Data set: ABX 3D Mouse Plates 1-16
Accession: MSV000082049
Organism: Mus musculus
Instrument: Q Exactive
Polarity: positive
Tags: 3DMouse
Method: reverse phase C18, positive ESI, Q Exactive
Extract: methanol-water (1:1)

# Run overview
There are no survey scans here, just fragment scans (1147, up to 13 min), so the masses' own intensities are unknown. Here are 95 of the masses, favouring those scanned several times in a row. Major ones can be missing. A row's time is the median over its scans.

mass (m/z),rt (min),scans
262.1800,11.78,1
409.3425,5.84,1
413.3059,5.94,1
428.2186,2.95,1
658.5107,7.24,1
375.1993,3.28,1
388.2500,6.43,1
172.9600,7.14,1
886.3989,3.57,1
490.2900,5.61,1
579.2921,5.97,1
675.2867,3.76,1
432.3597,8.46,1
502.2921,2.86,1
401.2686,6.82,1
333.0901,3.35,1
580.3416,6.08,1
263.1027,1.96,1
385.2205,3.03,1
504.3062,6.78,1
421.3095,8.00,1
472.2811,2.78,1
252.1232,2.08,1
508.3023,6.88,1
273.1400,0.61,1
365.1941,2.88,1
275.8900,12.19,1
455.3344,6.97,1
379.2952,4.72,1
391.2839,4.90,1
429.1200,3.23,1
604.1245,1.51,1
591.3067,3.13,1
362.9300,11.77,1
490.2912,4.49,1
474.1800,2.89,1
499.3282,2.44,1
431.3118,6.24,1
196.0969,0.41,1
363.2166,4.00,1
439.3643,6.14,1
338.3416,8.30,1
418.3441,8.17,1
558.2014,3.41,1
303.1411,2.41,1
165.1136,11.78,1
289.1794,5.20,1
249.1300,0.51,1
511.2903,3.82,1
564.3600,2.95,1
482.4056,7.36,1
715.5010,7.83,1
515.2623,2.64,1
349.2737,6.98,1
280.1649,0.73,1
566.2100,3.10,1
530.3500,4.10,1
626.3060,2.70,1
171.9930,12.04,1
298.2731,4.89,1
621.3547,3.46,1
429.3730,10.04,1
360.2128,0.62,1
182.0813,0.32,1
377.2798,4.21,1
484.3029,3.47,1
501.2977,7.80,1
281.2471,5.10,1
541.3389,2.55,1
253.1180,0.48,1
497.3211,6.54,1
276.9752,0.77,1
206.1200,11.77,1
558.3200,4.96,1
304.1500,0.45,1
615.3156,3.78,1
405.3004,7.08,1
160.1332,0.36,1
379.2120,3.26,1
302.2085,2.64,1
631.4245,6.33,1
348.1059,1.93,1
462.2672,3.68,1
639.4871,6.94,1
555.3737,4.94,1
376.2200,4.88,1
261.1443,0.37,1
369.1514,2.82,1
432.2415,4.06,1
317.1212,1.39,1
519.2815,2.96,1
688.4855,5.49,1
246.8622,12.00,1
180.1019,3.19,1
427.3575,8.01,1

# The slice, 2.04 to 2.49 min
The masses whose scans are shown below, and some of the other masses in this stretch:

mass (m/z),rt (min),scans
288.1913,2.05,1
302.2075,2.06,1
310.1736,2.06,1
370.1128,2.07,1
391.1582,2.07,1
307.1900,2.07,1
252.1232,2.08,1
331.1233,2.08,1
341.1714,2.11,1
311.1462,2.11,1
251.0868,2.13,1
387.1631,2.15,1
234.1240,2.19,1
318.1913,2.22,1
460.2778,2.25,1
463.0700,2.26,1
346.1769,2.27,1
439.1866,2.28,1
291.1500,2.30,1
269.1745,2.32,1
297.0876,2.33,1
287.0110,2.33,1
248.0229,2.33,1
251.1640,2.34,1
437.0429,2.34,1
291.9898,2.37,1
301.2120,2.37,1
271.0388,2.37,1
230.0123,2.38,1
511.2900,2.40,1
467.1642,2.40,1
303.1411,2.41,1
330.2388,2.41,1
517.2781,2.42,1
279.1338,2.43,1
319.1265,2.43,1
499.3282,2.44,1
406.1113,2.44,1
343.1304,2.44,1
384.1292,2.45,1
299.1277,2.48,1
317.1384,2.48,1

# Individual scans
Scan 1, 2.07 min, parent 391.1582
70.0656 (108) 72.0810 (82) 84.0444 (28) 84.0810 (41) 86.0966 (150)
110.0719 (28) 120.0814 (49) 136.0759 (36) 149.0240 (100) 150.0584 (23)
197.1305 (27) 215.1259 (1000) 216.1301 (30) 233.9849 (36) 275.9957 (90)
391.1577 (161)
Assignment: Losses from the precursor: C6H8O6 to 215.1259. Fragments with one fitting formula: 86.0966 C5H12N+, 72.0810 C4H10N+, 70.0656 C4H8N+. Commonly read as 86.0966 (leucine or isoleucine immonium), though other structures fit.

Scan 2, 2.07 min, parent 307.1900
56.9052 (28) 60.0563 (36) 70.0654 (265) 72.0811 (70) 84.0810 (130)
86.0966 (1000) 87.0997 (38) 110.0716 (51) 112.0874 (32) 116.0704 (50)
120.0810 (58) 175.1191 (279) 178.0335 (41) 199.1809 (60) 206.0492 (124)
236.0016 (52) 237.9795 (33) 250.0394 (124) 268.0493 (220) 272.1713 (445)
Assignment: Fragments with one fitting formula: 120.0810 C8H10N+, 110.0716 C5H8N3+, 86.0966 C5H12N+, 84.0810 C5H10N+, 72.0811 C4H10N+, 70.0654 C4H8N+. Commonly read as 86.0966 (leucine or isoleucine immonium), 70.0654 (proline immonium), though other structures fit.

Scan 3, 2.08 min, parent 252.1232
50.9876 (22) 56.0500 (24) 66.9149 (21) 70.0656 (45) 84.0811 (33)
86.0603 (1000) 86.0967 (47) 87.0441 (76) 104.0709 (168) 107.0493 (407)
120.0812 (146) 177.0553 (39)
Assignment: Composition C13H18NO4+; not identified further. (p = 1.00).
Annotated peaks: 120.0812 = C8H10N+; 107.0493 = C7H7O+; 104.0709 = C4H10NO2+; 87.0441 = C4H7O2+; 86.0967 = C5H12N+; 86.0603 = C4H8NO+; 70.0656 = C4H8N+

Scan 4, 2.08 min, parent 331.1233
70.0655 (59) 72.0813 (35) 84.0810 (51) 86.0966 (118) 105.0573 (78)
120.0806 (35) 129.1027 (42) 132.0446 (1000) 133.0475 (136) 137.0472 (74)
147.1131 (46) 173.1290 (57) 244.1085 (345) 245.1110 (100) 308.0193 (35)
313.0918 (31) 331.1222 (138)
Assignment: Fragments with one fitting formula: 86.0966 C5H12N+, 84.0810 C5H10N+, 70.0655 C4H8N+.

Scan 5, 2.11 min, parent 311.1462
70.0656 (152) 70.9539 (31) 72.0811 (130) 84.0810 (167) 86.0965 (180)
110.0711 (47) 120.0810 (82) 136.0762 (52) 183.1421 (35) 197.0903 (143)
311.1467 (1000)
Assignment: Fragments with one fitting formula: 120.0810 C8H10N+, 110.0711 C5H8N3+, 86.0965 C5H12N+, 84.0810 C5H10N+, 72.0811 C4H10N+, 70.0656 C4H8N+. Commonly read as 120.0810 (phenylalanine immonium), 110.0711 (histidine immonium), 86.0965 (leucine or isoleucine immonium), though other structures fit. Candidate ion formulas, none certain: C12H19N6O4+, score 0.27.

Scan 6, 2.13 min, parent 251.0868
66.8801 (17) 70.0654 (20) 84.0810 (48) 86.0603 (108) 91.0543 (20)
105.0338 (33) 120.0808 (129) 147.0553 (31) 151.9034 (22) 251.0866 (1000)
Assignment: Candidate ion formulas, none certain: C8H15N2O7+, score 0.66. If right, neutral C8H14N2O7, [M+H]+. Under C8H15N2O7+: assigned ions: 105.0338 C7H5O+, 91.0543 C7H7+, 86.0603 C4H8NO+, 84.0810 C5H10N+, 70.0654 C4H8N+.

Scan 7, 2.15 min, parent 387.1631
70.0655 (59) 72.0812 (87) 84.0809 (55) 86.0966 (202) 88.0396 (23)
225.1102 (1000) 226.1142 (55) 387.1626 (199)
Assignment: Losses from the precursor: C6H10O5 to 225.1102. Fragments with one fitting formula: 86.0966 C5H12N+, 84.0809 C5H10N+, 72.0812 C4H10N+, 70.0655 C4H8N+. Commonly read as 86.0966 (leucine or isoleucine immonium), though other structures fit.

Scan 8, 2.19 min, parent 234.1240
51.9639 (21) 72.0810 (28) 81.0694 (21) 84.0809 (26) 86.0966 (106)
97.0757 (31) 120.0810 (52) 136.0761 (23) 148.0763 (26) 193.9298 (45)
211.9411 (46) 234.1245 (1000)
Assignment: Fragments with one fitting formula: 136.0761 C8H10NO+, 120.0810 C8H10N+, 97.0757 C5H9N2+, 86.0966 C5H12N+, 84.0809 C5H10N+, 81.0694 C6H9+, 72.0810 C4H10N+. Commonly read as 136.0761 (tyrosine immonium), 120.0810 (phenylalanine immonium), 86.0966 (leucine or isoleucine immonium), though other structures fit.

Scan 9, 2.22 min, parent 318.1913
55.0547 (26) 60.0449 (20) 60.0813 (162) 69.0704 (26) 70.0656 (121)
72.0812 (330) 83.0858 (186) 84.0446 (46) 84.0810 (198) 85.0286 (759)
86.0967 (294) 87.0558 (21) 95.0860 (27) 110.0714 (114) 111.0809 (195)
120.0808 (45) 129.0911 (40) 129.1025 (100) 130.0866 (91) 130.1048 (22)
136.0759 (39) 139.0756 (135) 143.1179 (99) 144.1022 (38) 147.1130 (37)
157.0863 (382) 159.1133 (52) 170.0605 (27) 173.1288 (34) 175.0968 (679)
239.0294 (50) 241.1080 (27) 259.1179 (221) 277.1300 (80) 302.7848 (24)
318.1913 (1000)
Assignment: acylcarnitine; CAR 8:1;O2; C15H27NO6; [M+H]+.
Annotated peaks: 318.1913 = C15H28NO6+ (precursor); 259.1179 = C12H19O6+ loss of C3H9N; 175.0968 = C8H15O4+; 157.0863 = C8H13O3+; 144.1022 = C7H14NO2+; 139.0756 = C8H11O2+; 136.0759 = C8H10NO+; 130.0866 = C6H12NO2+; 129.0911 = C7H13O2+; 120.0808 = C8H10N+; 111.0809 = C7H11O+; 86.0967 = C5H12N+; 85.0286 = C4H5O2+; 84.0810 = C5H10N+; 84.0446 = C4H6NO+; 83.0858 = C6H11+; 72.0812 = C4H10N+; 70.0656 = C4H8N+; 60.0813 = C3H10N+

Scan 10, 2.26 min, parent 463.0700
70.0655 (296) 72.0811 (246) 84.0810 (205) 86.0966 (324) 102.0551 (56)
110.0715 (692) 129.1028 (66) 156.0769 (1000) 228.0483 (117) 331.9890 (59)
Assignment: Fragments with one fitting formula: 156.0769 C6H10N3O2+, 129.1028 C6H13N2O+, 110.0715 C5H8N3+, 102.0551 C4H8NO2+, 86.0966 C5H12N+, 84.0810 C5H10N+, 72.0811 C4H10N+, 70.0655 C4H8N+. Commonly read as 110.0715 (histidine immonium), 86.0966 (leucine or isoleucine immonium), 84.0810 (lysine or pipecolate immonium), though other structures fit. Candidate ion formulas, none certain: C22H15N4O6S+, score 0.17.

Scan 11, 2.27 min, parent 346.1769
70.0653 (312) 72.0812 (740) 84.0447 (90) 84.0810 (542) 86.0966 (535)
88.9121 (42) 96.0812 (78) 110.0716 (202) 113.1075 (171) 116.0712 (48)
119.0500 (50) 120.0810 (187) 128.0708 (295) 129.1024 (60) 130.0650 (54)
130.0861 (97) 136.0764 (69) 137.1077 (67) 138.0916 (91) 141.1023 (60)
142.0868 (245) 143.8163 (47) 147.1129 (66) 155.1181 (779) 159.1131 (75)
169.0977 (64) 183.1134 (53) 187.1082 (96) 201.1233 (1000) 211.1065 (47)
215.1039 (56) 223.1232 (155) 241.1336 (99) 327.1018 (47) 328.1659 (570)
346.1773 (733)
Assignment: Best ion formula, uncertain: C18H24N3O4+. (p = 0.70).
Annotated peaks: 346.1773 = C18H24N3O4+ (precursor); 328.1659 = C18H22N3O3+ loss of H2O; 241.1336 = C15H17N2O+; 223.1232 = C15H15N2+; 215.1039 = C9H15N2O4+; 201.1233 = C9H17N2O3+; 187.1082 = C8H15N2O3+; 183.1134 = C9H15N2O2+; 169.0977 = C8H13N2O2+; 159.1131 = C7H15N2O2+; 155.1181 = C8H15N2O+; 147.1129 = C6H15N2O2+; 142.0868 = C7H12NO2+; 141.1023 = C7H13N2O+; 138.0916 = C8H12NO+; 137.1077 = C8H13N2+; 136.0764 = C8H10NO+; 130.0861 = C6H12NO2+; 130.0650 = C9H8N+; 129.1024 = C6H13N2O+; 128.0708 = C6H10NO2+; 120.0810 = C8H10N+; 119.0500 = C8H7O+; 116.0712 = C5H10NO2+; 113.1075 = C6H13N2+; 110.0716 = C5H8N3+; 96.0812 = C6H10N+; 86.0966 = C5H12N+; 84.0810 = C5H10N+; 84.0447 = C4H6NO+; 72.0812 = C4H10N+; 70.0653 = C4H8N+
Structure candidates for C18H23N3O4 [M+H]+, most likely first: CC(=O)NC(CCCCNCC(=O)c1c[nH]c2ccccc12)C(=O)O (in silico) (16%); something else (84%)

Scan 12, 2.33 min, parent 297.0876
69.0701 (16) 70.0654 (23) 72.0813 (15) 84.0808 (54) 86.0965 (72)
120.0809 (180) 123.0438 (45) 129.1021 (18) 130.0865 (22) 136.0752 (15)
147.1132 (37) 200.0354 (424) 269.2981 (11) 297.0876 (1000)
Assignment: Candidate ion formulas, none certain: C16H13N2O4+, score 0.66. If right, neutral C16H12N2O4, [M+H]+. Under C16H13N2O4+: peaks explained: 200.0354 C11H6NO3+, 123.0438 C7H7O2+.

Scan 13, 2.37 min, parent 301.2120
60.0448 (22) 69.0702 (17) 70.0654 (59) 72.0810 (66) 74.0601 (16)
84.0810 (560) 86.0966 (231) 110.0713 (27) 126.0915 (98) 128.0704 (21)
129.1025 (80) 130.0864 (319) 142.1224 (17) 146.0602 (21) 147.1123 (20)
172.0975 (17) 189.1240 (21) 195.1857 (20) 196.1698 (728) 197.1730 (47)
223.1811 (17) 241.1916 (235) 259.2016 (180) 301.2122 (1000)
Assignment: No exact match. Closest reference: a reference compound, CCCNCCCCC(NC(C)=O)C(=O)O ([M+H]+ 231.1703), shifted by +70.0419 (+C4H6O). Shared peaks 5, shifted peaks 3. Formula C15H28N2O4, [M+H]+. The scaffold is a hypothesis.
Annotated peaks: 301.2122 = C15H29N2O4+ (precursor); 259.2016 = C13H27N2O3+ loss of C2H2O; 241.1916 = C13H25N2O2+ loss of C2H4O2; 196.1698 = C12H22NO+; 172.0975 = C8H14NO3+; 130.0864 = C6H12NO2+; 126.0915 = C7H12NO+; 86.0966 = C5H12N+; 84.0810 = C5H10N+

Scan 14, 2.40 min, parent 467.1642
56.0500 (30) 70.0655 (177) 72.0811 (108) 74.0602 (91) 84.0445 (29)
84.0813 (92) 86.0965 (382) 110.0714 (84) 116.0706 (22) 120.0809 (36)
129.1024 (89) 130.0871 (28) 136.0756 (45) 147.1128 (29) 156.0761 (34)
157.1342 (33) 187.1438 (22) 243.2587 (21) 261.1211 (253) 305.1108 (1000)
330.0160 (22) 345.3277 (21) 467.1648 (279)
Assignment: Losses from the precursor: C6H10O5 to 305.1108. Fragments with one fitting formula: 129.1024 C6H13N2O+, 110.0714 C5H8N3+, 86.0965 C5H12N+, 84.0813 C5H10N+, 74.0602 C3H8NO+, 72.0811 C4H10N+, 70.0655 C4H8N+. Commonly read as 86.0965 (leucine or isoleucine immonium), 70.0655 (proline immonium), though other structures fit.

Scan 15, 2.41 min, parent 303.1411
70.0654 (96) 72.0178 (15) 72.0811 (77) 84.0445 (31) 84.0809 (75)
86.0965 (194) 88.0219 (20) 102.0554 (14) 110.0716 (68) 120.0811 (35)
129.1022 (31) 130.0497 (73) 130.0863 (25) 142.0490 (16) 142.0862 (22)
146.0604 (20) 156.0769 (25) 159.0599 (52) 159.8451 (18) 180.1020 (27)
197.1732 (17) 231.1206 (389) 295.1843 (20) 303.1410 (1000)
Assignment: Fragments with one fitting formula: 156.0769 C6H10N3O2+, 130.0863 C6H12NO2+, 130.0497 C5H8NO3+, 129.1022 C6H13N2O+, 120.0811 C8H10N+, 110.0716 C5H8N3+, 86.0965 C5H12N+, 84.0809 C5H10N+, 84.0445 C4H6NO+, 72.0811 C4H10N+, 70.0654 C4H8N+. Commonly read as 110.0716 (histidine immonium), 86.0965 (leucine or isoleucine immonium), 84.0809 (lysine or pipecolate immonium), though other structures fit. Candidate ion formulas, none certain: C10H19N6O5+, score 0.22.

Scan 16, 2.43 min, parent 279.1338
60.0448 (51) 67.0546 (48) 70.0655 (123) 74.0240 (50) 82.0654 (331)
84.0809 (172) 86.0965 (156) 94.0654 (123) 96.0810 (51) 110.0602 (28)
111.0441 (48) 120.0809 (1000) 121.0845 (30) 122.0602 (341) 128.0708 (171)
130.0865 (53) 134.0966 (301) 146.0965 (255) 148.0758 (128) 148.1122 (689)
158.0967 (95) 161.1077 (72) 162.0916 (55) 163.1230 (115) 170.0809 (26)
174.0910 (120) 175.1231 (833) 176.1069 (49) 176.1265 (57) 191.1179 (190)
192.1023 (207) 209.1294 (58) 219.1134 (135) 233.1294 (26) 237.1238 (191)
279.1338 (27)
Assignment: Best ion formula, uncertain: C14H19N2O4+. (p = 0.52).
Annotated peaks: 279.1338 = C14H19N2O4+ (precursor); 237.1238 = C12H17N2O3+ loss of C2H2O; 219.1134 = C12H15N2O2+ loss of C2H4O2; 209.1294 = C11H17N2O2+ loss of C3H2O2; 192.1023 = C11H14NO2+ loss of C3H5NO2; 191.1179 = C11H15N2O+ loss of C3H4O3; 176.1069 = C11H14NO+; 175.1231 = C11H15N2+; 174.0910 = C11H12NO+; 163.1230 = C10H15N2+; 162.0916 = C10H12NO+; 161.1077 = C10H13N2+; 158.0967 = C11H12N+; 148.1122 = C10H14N+; 148.0758 = C9H10NO+; 146.0965 = C10H12N+; 134.0966 = C9H12N+; 130.0865 = C6H12NO2+; 128.0708 = C6H10NO2+; 122.0602 = C7H8NO+; 120.0809 = C8H10N+; 111.0441 = C6H7O2+; 96.0810 = C6H10N+; 94.0654 = C6H8N+; 86.0965 = C5H12N+; 84.0809 = C5H10N+; 82.0654 = C5H8N+; 74.0240 = C2H4NO2+; 70.0655 = C4H8N+; 67.0546 = C5H7+; 60.0448 = C2H6NO+

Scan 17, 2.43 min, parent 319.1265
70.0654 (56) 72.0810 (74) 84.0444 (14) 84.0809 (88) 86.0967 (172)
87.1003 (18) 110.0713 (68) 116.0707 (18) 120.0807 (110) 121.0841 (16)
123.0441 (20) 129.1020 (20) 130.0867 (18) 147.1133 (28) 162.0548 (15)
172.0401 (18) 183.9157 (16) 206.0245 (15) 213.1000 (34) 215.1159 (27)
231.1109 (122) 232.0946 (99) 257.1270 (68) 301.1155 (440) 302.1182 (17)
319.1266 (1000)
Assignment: Ion C14H20N2NaO5+, likely [M+Na]+ of C14H20N2O5; structure open. (p = 0.88).
Annotated peaks: 319.1266 = C14H20N2NaO5+ (precursor); 301.1155 = C14H18N2NaO4+ loss of H2O; 257.1270 = C13H18N2NaO2+ loss of CH2O3; 232.0946 = C11H15NNaO3+ loss of C3H5NO2; 231.1109 = C11H16N2NaO2+ loss of C3H4O3; 215.1159 = C11H16N2NaO+; 213.1000 = C11H14N2NaO+; 172.0401 = C10H6NO2+; 147.1133 = C6H15N2O2+; 130.0867 = C6H12NO2+; 129.1020 = C6H13N2O+; 123.0441 = C7H7O2+; 120.0807 = C8H10N+; 116.0707 = C5H10NO2+; 86.0967 = C5H12N+; 84.0809 = C5H10N+; 72.0810 = C4H10N+; 70.0654 = C4H8N+
Structure candidates for C14H20N2O5 [M+Na]+, most likely first: CC(=O)NC(CCCCn1c(C=O)ccc1CO)C(=O)O (in silico) (20%); CC=CC1CC(C(=O)O)N2C(=O)CC(O)C(NC(C)=O)C12 (7%); something else (73%)

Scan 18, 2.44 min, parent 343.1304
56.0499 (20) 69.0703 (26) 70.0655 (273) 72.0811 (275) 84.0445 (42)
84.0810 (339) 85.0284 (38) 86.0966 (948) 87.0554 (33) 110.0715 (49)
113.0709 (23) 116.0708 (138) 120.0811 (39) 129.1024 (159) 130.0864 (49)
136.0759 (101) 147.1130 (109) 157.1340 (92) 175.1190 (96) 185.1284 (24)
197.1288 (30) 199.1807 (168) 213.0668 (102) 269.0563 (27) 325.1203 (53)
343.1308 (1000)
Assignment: Fragments with one fitting formula: 157.1340 C8H17N2O+, 136.0759 C8H10NO+, 130.0864 C6H12NO2+, 129.1024 C6H13N2O+, 116.0708 C5H10NO2+, 110.0715 C5H8N3+, 86.0966 C5H12N+, 84.0810 C5H10N+, 72.0811 C4H10N+, 70.0655 C4H8N+. Commonly read as 86.0966 (leucine or isoleucine immonium), 84.0810 (lysine or pipecolate immonium), 70.0655 (proline immonium), though other structures fit.

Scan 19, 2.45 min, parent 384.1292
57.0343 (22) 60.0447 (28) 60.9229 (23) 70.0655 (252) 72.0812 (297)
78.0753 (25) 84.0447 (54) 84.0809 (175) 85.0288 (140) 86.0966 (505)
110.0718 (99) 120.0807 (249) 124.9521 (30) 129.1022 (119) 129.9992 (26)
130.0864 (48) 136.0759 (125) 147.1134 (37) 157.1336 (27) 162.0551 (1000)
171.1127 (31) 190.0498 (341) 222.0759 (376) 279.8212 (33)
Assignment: Ion C17H22NO9+, likely [M+H]+ of C17H21NO9; structure open. (p = 0.74).
Annotated peaks: 222.0759 = C11H12NO4+; 190.0498 = C10H8NO3+; 162.0551 = C9H8NO2+; 136.0759 = C8H10NO+; 130.0864 = C6H12NO2+; 120.0807 = C8H10N+; 86.0966 = C5H12N+; 85.0288 = C4H5O2+; 84.0809 = C5H10N+; 84.0447 = C4H6NO+; 72.0812 = C4H10N+; 70.0655 = C4H8N+

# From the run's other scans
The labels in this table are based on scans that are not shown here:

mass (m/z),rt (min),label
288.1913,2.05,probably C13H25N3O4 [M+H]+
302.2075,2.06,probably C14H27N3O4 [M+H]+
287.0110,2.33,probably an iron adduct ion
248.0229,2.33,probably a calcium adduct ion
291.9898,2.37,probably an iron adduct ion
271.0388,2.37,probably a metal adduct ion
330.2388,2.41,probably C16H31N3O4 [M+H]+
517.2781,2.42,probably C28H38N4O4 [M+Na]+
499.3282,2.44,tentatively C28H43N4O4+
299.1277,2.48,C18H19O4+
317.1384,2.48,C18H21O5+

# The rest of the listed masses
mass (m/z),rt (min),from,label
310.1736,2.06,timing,probably [M+Na]+ of the molecule that gives 288.1913 (C13H25N3O4)
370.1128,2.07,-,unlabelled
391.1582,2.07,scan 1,unlabelled
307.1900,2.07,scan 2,unlabelled
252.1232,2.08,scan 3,C13H18NO4+
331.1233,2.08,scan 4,unlabelled
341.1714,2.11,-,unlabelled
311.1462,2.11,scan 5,unlabelled
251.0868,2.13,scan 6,unlabelled
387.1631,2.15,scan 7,unlabelled
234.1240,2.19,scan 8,unlabelled
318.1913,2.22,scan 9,"CAR 8:1;O2, C15H27NO6 [M+H]+"
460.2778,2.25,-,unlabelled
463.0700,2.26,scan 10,unlabelled
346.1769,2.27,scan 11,tentatively C18H24N3O4+
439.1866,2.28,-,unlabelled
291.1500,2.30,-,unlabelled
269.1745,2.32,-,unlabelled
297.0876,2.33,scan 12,unlabelled
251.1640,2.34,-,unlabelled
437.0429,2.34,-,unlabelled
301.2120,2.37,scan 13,probably C15H28N2O4 [M+H]+
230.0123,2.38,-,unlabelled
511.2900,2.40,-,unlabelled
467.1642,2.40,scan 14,unlabelled
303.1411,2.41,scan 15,unlabelled
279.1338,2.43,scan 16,tentatively C14H19N2O4+
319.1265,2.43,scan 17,probably C14H20N2O5 [M+Na]+
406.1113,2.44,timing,probably [M+Na]+ of the molecule that gives 384.1292 (C17H21NO9)
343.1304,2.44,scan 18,unlabelled
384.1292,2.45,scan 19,probably C17H21NO9 [M+H]+

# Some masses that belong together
- At 2.05 min, 2 masses probably come from one molecule, C13H25N3O4: 288.1913 [M+H]+ and 310.1736 [M+Na]+.
- At 2.45 min, 2 masses probably come from one molecule, C17H21NO9: 384.1292 [M+H]+ and 406.1113 [M+Na]+.